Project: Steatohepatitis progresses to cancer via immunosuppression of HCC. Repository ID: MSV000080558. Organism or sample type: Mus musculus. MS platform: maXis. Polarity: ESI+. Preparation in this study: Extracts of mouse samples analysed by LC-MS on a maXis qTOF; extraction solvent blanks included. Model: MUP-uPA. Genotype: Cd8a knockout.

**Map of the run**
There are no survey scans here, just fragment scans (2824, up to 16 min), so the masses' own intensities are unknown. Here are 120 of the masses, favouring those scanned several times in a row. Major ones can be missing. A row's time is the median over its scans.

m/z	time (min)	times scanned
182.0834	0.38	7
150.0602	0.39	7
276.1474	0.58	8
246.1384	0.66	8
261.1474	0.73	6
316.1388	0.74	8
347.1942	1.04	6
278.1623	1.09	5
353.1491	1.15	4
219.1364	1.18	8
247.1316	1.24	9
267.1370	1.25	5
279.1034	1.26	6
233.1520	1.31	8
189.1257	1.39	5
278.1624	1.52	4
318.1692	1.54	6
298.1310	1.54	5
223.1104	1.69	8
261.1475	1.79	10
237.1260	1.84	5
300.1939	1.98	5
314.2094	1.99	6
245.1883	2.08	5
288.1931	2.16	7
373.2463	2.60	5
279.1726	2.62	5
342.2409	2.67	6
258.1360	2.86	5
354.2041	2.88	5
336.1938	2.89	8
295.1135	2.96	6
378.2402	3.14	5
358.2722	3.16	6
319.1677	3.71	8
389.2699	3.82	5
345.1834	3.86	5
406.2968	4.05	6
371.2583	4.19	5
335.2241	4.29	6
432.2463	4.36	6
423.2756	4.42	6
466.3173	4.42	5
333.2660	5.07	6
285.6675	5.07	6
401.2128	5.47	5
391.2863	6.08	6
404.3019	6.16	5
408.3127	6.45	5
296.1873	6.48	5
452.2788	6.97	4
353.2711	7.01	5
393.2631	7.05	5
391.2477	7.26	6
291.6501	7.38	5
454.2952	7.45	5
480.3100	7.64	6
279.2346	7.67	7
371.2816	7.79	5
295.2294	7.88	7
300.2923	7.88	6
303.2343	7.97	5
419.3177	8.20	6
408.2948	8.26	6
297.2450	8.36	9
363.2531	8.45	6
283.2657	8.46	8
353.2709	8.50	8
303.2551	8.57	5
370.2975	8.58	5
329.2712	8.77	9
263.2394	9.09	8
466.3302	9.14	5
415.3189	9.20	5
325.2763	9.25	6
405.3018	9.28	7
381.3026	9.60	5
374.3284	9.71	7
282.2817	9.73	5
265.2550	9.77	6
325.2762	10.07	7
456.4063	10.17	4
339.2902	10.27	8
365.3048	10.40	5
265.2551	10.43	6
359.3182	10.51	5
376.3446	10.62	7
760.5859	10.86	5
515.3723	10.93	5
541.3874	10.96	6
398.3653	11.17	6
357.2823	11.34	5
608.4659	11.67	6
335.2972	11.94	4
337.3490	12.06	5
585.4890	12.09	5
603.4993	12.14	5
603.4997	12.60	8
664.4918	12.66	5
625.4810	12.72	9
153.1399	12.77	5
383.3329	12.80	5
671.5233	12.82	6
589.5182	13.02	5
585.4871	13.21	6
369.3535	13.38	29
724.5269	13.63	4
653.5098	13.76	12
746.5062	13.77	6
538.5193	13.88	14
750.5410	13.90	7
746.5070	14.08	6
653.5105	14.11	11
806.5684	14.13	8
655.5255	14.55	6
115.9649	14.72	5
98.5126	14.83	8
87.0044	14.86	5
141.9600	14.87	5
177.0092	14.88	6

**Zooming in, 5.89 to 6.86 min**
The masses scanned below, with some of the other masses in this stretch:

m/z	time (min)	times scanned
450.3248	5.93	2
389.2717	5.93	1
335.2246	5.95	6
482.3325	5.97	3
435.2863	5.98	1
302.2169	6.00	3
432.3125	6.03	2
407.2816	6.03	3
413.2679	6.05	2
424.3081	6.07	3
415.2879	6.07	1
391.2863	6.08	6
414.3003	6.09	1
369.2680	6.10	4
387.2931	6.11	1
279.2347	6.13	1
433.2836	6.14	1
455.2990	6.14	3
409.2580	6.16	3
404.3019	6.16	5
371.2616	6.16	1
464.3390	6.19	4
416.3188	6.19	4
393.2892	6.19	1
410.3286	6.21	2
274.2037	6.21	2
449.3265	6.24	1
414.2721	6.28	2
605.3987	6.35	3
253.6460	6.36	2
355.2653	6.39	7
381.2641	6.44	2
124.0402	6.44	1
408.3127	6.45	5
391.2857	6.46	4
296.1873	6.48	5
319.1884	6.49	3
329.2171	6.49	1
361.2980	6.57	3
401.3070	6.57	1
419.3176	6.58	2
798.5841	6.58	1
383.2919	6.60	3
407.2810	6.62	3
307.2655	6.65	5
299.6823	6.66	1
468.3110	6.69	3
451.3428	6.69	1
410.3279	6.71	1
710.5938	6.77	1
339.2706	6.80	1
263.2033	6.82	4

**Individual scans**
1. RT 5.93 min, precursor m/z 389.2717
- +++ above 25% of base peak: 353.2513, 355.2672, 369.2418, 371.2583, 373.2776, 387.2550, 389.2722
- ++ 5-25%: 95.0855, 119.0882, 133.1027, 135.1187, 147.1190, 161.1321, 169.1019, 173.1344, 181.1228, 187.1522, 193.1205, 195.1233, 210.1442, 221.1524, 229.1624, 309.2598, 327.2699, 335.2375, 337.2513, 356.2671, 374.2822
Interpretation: Losses from the precursor: 2 H2O to 353.2513. Tentative composition C24H37O4+.

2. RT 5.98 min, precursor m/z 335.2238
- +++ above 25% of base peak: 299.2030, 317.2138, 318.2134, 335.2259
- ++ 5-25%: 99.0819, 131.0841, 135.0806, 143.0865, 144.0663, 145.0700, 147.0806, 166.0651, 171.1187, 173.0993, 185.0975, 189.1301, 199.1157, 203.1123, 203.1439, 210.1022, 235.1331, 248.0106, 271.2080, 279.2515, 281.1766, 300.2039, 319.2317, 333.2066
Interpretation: Ion formula C20H31O4+; adduct and structure open.

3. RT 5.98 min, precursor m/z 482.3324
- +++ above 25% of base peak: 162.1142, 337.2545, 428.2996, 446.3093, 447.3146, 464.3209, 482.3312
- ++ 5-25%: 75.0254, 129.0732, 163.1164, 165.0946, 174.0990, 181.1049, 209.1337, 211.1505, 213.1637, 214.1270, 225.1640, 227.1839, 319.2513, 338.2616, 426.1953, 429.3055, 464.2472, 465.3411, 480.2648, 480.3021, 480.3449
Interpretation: Losses from the precursor: H2O to 464.3209, 2 H2O to 446.3093, 3 H2O to 428.2996. Tentatively CSCCNC(=O)CCC(C)C1CCC2C3C(O)CC4CC(O)CCC4(C)C3CC(O)C12C or a related isomer (C27H47NO4S, [M+H]+). Class: Steroids and steroid derivatives. A better scan would help confirm this.
Chance of each structure for C27H47NO4S [M+H]+:
- CSCCNC(=O)CCC(C)C1CCC2C3C(O)CC4CC(O)CCC4(C)C3CC(O)C12C 37%
- CSCCNC(=O)CCC(C)C1CCC2C3C(O)C(O)C4CC(O)CCC4(C)C3CCC12C 11%
- other 52%

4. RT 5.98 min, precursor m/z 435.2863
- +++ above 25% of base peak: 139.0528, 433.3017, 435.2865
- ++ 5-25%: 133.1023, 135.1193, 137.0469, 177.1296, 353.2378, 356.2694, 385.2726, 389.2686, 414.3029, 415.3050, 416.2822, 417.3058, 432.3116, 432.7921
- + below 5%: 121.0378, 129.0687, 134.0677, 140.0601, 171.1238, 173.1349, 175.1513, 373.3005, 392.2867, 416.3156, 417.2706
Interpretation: Low-mass fragments fit 135.1193 C10H15+, 133.1023 C10H13+.

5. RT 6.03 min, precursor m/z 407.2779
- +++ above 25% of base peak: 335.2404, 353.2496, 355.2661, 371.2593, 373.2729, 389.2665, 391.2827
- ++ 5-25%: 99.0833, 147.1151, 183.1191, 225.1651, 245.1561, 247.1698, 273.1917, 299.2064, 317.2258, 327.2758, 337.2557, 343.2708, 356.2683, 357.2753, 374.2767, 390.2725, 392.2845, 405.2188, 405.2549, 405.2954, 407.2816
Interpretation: Losses from the precursor: H2O to 389.2665, 2 H2O to 371.2593. Ion formula C24H39O5+; adduct and structure open. A better scan would help confirm this.

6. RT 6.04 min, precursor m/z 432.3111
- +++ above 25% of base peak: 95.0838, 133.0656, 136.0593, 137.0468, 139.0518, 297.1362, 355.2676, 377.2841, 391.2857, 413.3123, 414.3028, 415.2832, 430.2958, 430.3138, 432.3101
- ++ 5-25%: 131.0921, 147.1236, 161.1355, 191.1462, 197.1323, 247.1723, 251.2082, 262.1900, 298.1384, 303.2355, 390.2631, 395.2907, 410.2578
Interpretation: Losses from the precursor: NH3 to 415.2832, H2O to 414.3028, C3H6 to 390.2631. Assigned ions: 414.3028 C26H40NO3+, 133.0656 C9H9O+. Tentative composition C26H42NO4+.

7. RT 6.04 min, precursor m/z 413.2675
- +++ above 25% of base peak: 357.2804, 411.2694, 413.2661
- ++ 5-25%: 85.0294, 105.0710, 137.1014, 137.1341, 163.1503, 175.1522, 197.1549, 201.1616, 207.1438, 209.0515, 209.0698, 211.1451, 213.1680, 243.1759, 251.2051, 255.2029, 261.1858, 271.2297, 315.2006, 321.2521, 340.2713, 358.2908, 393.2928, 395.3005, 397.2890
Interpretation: Ion formula C24H38NaO4+; adduct and structure open. A better scan would help confirm this.

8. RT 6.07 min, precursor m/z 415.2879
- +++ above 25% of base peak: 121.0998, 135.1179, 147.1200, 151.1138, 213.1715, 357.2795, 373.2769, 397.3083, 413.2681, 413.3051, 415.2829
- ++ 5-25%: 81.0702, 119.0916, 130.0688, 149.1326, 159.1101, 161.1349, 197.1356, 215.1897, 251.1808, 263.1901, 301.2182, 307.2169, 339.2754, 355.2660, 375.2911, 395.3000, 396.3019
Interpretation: Losses from the precursor: C2H2O to 373.2769, C2H4O2 to 355.2660. Tentative composition C24H40NaO4+. A better scan would help confirm this.

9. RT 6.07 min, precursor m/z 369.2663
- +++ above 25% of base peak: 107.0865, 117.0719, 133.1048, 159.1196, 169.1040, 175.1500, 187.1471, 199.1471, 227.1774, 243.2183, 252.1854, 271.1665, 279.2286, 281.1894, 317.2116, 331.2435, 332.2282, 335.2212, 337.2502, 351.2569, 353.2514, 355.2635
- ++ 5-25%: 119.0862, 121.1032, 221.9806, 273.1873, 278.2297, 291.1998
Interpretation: Losses from the precursor: H2O to 351.2569. Tentative composition C21H37O5+. A better scan would help confirm this.

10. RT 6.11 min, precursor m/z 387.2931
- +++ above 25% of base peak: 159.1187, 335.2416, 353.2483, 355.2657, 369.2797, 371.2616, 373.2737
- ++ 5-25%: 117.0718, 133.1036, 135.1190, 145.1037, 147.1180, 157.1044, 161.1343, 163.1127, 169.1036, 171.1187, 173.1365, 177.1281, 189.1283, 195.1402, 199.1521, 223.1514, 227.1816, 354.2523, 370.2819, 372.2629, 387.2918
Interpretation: Tentative composition C25H39O3+.

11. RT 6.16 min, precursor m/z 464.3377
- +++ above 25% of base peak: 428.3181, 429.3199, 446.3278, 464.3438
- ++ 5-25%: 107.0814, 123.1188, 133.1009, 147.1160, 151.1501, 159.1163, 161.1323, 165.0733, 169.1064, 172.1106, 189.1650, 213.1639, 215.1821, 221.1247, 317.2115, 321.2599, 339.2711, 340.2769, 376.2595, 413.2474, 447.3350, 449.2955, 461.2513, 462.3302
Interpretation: Ion formula C27H46NO5+; adduct and structure open. Class: Steroids and steroid derivatives.

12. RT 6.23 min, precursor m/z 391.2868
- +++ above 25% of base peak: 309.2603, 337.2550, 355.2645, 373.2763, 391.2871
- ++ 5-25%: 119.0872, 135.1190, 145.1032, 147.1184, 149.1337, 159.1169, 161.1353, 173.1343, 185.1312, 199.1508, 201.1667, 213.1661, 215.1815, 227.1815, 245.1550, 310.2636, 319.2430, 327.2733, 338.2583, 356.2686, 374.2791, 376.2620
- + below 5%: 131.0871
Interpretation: Formula C24H38O4, ion [M+H]+. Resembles 12-Ketolithocholic acid (CC(CCC(=O)O)C1CCC2C3CCC4CC(O)CCC4(C)C3CC(=O)C12C) but not peak for peak; possibly an isomer. Class: Lipids and lipid-like molecules / Steroids and steroid derivatives.

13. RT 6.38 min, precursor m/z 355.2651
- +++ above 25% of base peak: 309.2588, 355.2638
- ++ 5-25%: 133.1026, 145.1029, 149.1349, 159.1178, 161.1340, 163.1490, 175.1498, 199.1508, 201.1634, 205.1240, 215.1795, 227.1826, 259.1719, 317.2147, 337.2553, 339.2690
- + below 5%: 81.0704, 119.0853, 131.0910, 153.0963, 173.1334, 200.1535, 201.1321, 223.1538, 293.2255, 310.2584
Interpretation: Ion formula C24H35O2+; adduct and structure open. Class: Steroids and steroid derivatives. May be an in-source fragment.

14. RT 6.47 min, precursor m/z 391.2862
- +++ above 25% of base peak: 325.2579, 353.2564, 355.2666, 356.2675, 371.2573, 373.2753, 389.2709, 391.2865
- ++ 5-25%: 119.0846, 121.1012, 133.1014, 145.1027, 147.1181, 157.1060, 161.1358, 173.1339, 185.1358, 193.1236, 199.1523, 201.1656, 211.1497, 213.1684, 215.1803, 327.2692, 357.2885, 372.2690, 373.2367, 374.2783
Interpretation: Ion formula C24H39O4+; adduct and structure open. Class: Steroids and steroid derivatives.

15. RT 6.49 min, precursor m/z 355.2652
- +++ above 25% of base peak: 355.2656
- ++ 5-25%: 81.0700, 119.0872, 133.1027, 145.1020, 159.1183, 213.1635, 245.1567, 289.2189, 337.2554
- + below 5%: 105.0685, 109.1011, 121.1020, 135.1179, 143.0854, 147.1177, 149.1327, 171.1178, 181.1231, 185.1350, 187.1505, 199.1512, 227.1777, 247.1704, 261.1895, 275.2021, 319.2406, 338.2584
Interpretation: Fragment formulas: 337.2554 C24H33O+, 159.1183 C12H15+. Ion formula C24H35O2+; adduct and structure open. May be an in-source fragment.

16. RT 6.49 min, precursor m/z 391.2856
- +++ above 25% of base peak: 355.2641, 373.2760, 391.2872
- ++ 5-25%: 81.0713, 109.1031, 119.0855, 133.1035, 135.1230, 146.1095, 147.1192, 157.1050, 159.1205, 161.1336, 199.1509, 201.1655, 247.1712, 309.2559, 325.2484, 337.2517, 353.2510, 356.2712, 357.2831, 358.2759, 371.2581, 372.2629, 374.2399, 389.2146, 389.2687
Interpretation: Assigned product ions: 373.2760 C24H37O3+, 355.2641 C24H35O2+. Ion formula C24H39O4+; adduct and structure open. Class: Steroids and steroid derivatives.

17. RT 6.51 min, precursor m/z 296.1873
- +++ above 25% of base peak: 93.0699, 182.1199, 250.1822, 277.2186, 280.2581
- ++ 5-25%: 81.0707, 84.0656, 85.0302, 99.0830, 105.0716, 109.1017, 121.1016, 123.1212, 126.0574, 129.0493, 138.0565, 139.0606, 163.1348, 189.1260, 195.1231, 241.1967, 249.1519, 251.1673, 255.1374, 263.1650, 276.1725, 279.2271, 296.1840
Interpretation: Assigned ions: 250.1822 C15H24NO2+, 93.0699 C7H9+. Ion formula C16H26NO4+; adduct and structure open.

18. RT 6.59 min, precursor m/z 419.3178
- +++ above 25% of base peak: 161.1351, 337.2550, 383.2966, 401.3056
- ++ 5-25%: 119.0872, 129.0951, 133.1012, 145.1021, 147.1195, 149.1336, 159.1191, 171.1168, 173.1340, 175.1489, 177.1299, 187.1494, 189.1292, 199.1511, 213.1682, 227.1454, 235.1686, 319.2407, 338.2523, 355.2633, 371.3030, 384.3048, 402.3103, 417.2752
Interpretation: Fragment formulas: 401.3056 C26H41O3+, 383.2966 C26H39O2+, 337.2550 C24H33O+, 161.1351 C12H17+. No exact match. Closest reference: Muricholic acid, CC(CCC(=O)O)C1CCC2C3C(O)C(O)C4CC(O)CCC4(C)C3CCC12C ([M+H-H2O]+ 391.2843), shifted by +28.0313 (+C2H4). Ion formula C26H43O4+. The link is tentative.

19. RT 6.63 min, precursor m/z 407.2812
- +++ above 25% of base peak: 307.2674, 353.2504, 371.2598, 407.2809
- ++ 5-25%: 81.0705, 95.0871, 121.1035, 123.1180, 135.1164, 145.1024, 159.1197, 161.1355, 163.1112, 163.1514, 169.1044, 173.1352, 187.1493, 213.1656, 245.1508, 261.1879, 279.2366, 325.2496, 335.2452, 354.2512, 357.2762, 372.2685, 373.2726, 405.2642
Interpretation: C24H39O5+; most likely C24H38O5 as [M+H]+. No structure assigned. Class: Steroids and steroid derivatives.

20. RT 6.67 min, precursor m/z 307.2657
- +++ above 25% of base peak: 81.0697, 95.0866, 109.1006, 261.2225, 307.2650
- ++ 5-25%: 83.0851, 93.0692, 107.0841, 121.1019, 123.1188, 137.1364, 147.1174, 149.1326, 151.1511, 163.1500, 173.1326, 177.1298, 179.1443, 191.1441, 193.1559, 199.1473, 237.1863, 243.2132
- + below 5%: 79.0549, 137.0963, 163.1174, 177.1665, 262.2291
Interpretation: Ion formula C20H35O2+; adduct and structure open. Class: Fatty Acyls.

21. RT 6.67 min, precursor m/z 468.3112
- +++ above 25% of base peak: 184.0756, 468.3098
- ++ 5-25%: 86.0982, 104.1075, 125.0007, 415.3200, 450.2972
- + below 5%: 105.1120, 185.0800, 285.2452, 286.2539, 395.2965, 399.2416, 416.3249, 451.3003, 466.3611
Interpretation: Lipid: LPC 14:0 (C22H46NO7P, [M+H]+). The spectrum gives chain length, not branching or attachment site.

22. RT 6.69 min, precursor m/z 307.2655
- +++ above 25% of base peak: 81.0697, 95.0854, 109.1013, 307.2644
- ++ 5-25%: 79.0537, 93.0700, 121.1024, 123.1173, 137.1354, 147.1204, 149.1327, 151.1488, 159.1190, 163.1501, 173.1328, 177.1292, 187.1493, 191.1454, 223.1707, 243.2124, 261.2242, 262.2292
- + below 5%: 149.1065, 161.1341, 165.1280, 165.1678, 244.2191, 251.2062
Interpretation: Peaks explained: 95.0854 C7H11+, 81.0697 C6H9+. Ion formula C20H35O2+; adduct and structure open. Class: Fatty Acyls.

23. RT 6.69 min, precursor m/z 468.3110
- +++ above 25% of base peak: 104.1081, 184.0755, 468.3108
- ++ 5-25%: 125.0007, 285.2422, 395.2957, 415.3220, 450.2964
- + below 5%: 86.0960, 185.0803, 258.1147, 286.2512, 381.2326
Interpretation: lysophosphatidylcholine; LPC 14:0; C22H46NO7P; [M+H]+. The spectrum gives chain length, not branching or attachment site.

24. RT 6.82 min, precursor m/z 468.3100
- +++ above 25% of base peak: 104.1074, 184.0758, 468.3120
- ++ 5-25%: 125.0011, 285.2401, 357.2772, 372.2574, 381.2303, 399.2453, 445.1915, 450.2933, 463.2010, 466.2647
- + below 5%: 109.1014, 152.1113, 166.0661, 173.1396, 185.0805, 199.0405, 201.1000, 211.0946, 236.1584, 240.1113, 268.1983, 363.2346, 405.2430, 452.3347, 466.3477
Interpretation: Peaks explained: 166.0661 C12H8N+, 125.0011 C2H6O4P+, 109.1014 C8H13+, 104.1074 C5H14NO+. LPC 14:0, C22H46NO7P, [M+H]+; lysophosphatidylcholine by its class-specific fragments. The spectrum gives chain length, not branching or attachment site.

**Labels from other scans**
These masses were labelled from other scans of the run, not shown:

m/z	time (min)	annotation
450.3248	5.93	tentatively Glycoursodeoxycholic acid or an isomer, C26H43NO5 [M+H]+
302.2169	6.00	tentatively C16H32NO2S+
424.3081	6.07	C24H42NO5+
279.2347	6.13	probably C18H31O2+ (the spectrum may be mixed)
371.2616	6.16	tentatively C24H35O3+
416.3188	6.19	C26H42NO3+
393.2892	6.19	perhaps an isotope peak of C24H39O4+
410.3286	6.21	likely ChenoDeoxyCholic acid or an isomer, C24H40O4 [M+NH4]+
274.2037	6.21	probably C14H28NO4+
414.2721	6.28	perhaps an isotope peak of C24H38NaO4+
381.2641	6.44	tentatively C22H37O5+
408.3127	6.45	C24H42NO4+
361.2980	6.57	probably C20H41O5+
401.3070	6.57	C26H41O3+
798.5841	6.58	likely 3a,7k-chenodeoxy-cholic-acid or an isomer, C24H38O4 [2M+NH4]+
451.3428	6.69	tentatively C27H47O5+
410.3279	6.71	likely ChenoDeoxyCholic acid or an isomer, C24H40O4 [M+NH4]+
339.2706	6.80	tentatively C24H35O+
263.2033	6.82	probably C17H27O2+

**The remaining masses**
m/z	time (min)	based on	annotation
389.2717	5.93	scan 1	tentatively C24H37O4+
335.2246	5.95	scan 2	C20H31O4+
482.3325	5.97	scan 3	tentatively CSCCNC(=O)CCC(C)C1CCC2C3C(O)CC4CC(O)CCC4(C)C3CC(O)C12C or an isomer, C27H47NO4S [M+H]+
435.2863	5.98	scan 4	unlabelled
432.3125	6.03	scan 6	tentatively C26H42NO4+
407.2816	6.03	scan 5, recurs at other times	probably C24H39O5+ (perhaps background, or a peak's tail)
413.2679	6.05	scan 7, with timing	probably [M+Na]+ of the molecule that gives 391.2863 (tentatively 12-Ketolithocholic acid or an isomer)
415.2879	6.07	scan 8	tentatively C24H40NaO4+
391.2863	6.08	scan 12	tentatively 12-Ketolithocholic acid or an isomer, C24H38O4 [M+H]+
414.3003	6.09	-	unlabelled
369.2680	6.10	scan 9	tentatively C21H37O5+
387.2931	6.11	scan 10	tentatively C25H39O3+
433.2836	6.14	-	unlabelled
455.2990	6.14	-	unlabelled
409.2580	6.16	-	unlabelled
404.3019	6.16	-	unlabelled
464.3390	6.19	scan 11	C27H46NO5+
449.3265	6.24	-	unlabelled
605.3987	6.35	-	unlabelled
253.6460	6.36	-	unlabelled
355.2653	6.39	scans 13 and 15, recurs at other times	C24H35O2+ (perhaps background, or a peak's tail)
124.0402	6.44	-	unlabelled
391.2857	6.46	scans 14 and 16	C24H39O4+
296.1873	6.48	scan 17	C16H26NO4+
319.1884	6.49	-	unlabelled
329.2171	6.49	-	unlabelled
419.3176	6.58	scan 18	C26H43O4+
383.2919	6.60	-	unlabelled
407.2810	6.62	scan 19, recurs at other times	probably C24H38O5 [M+H]+ (perhaps background, or a peak's tail)
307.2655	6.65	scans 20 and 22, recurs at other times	C20H35O2+ (perhaps background, or a peak's tail)
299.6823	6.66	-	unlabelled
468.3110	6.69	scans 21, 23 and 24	LPC 14:0, C22H46NO7P [M+H]+
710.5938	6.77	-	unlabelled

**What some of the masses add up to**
- At 6.08 min, 2 masses probably come from one molecule, tentatively 12-Ketolithocholic acid or an isomer (C24H38O4): 391.2863 [M+H]+ and 413.2679 [M+Na]+.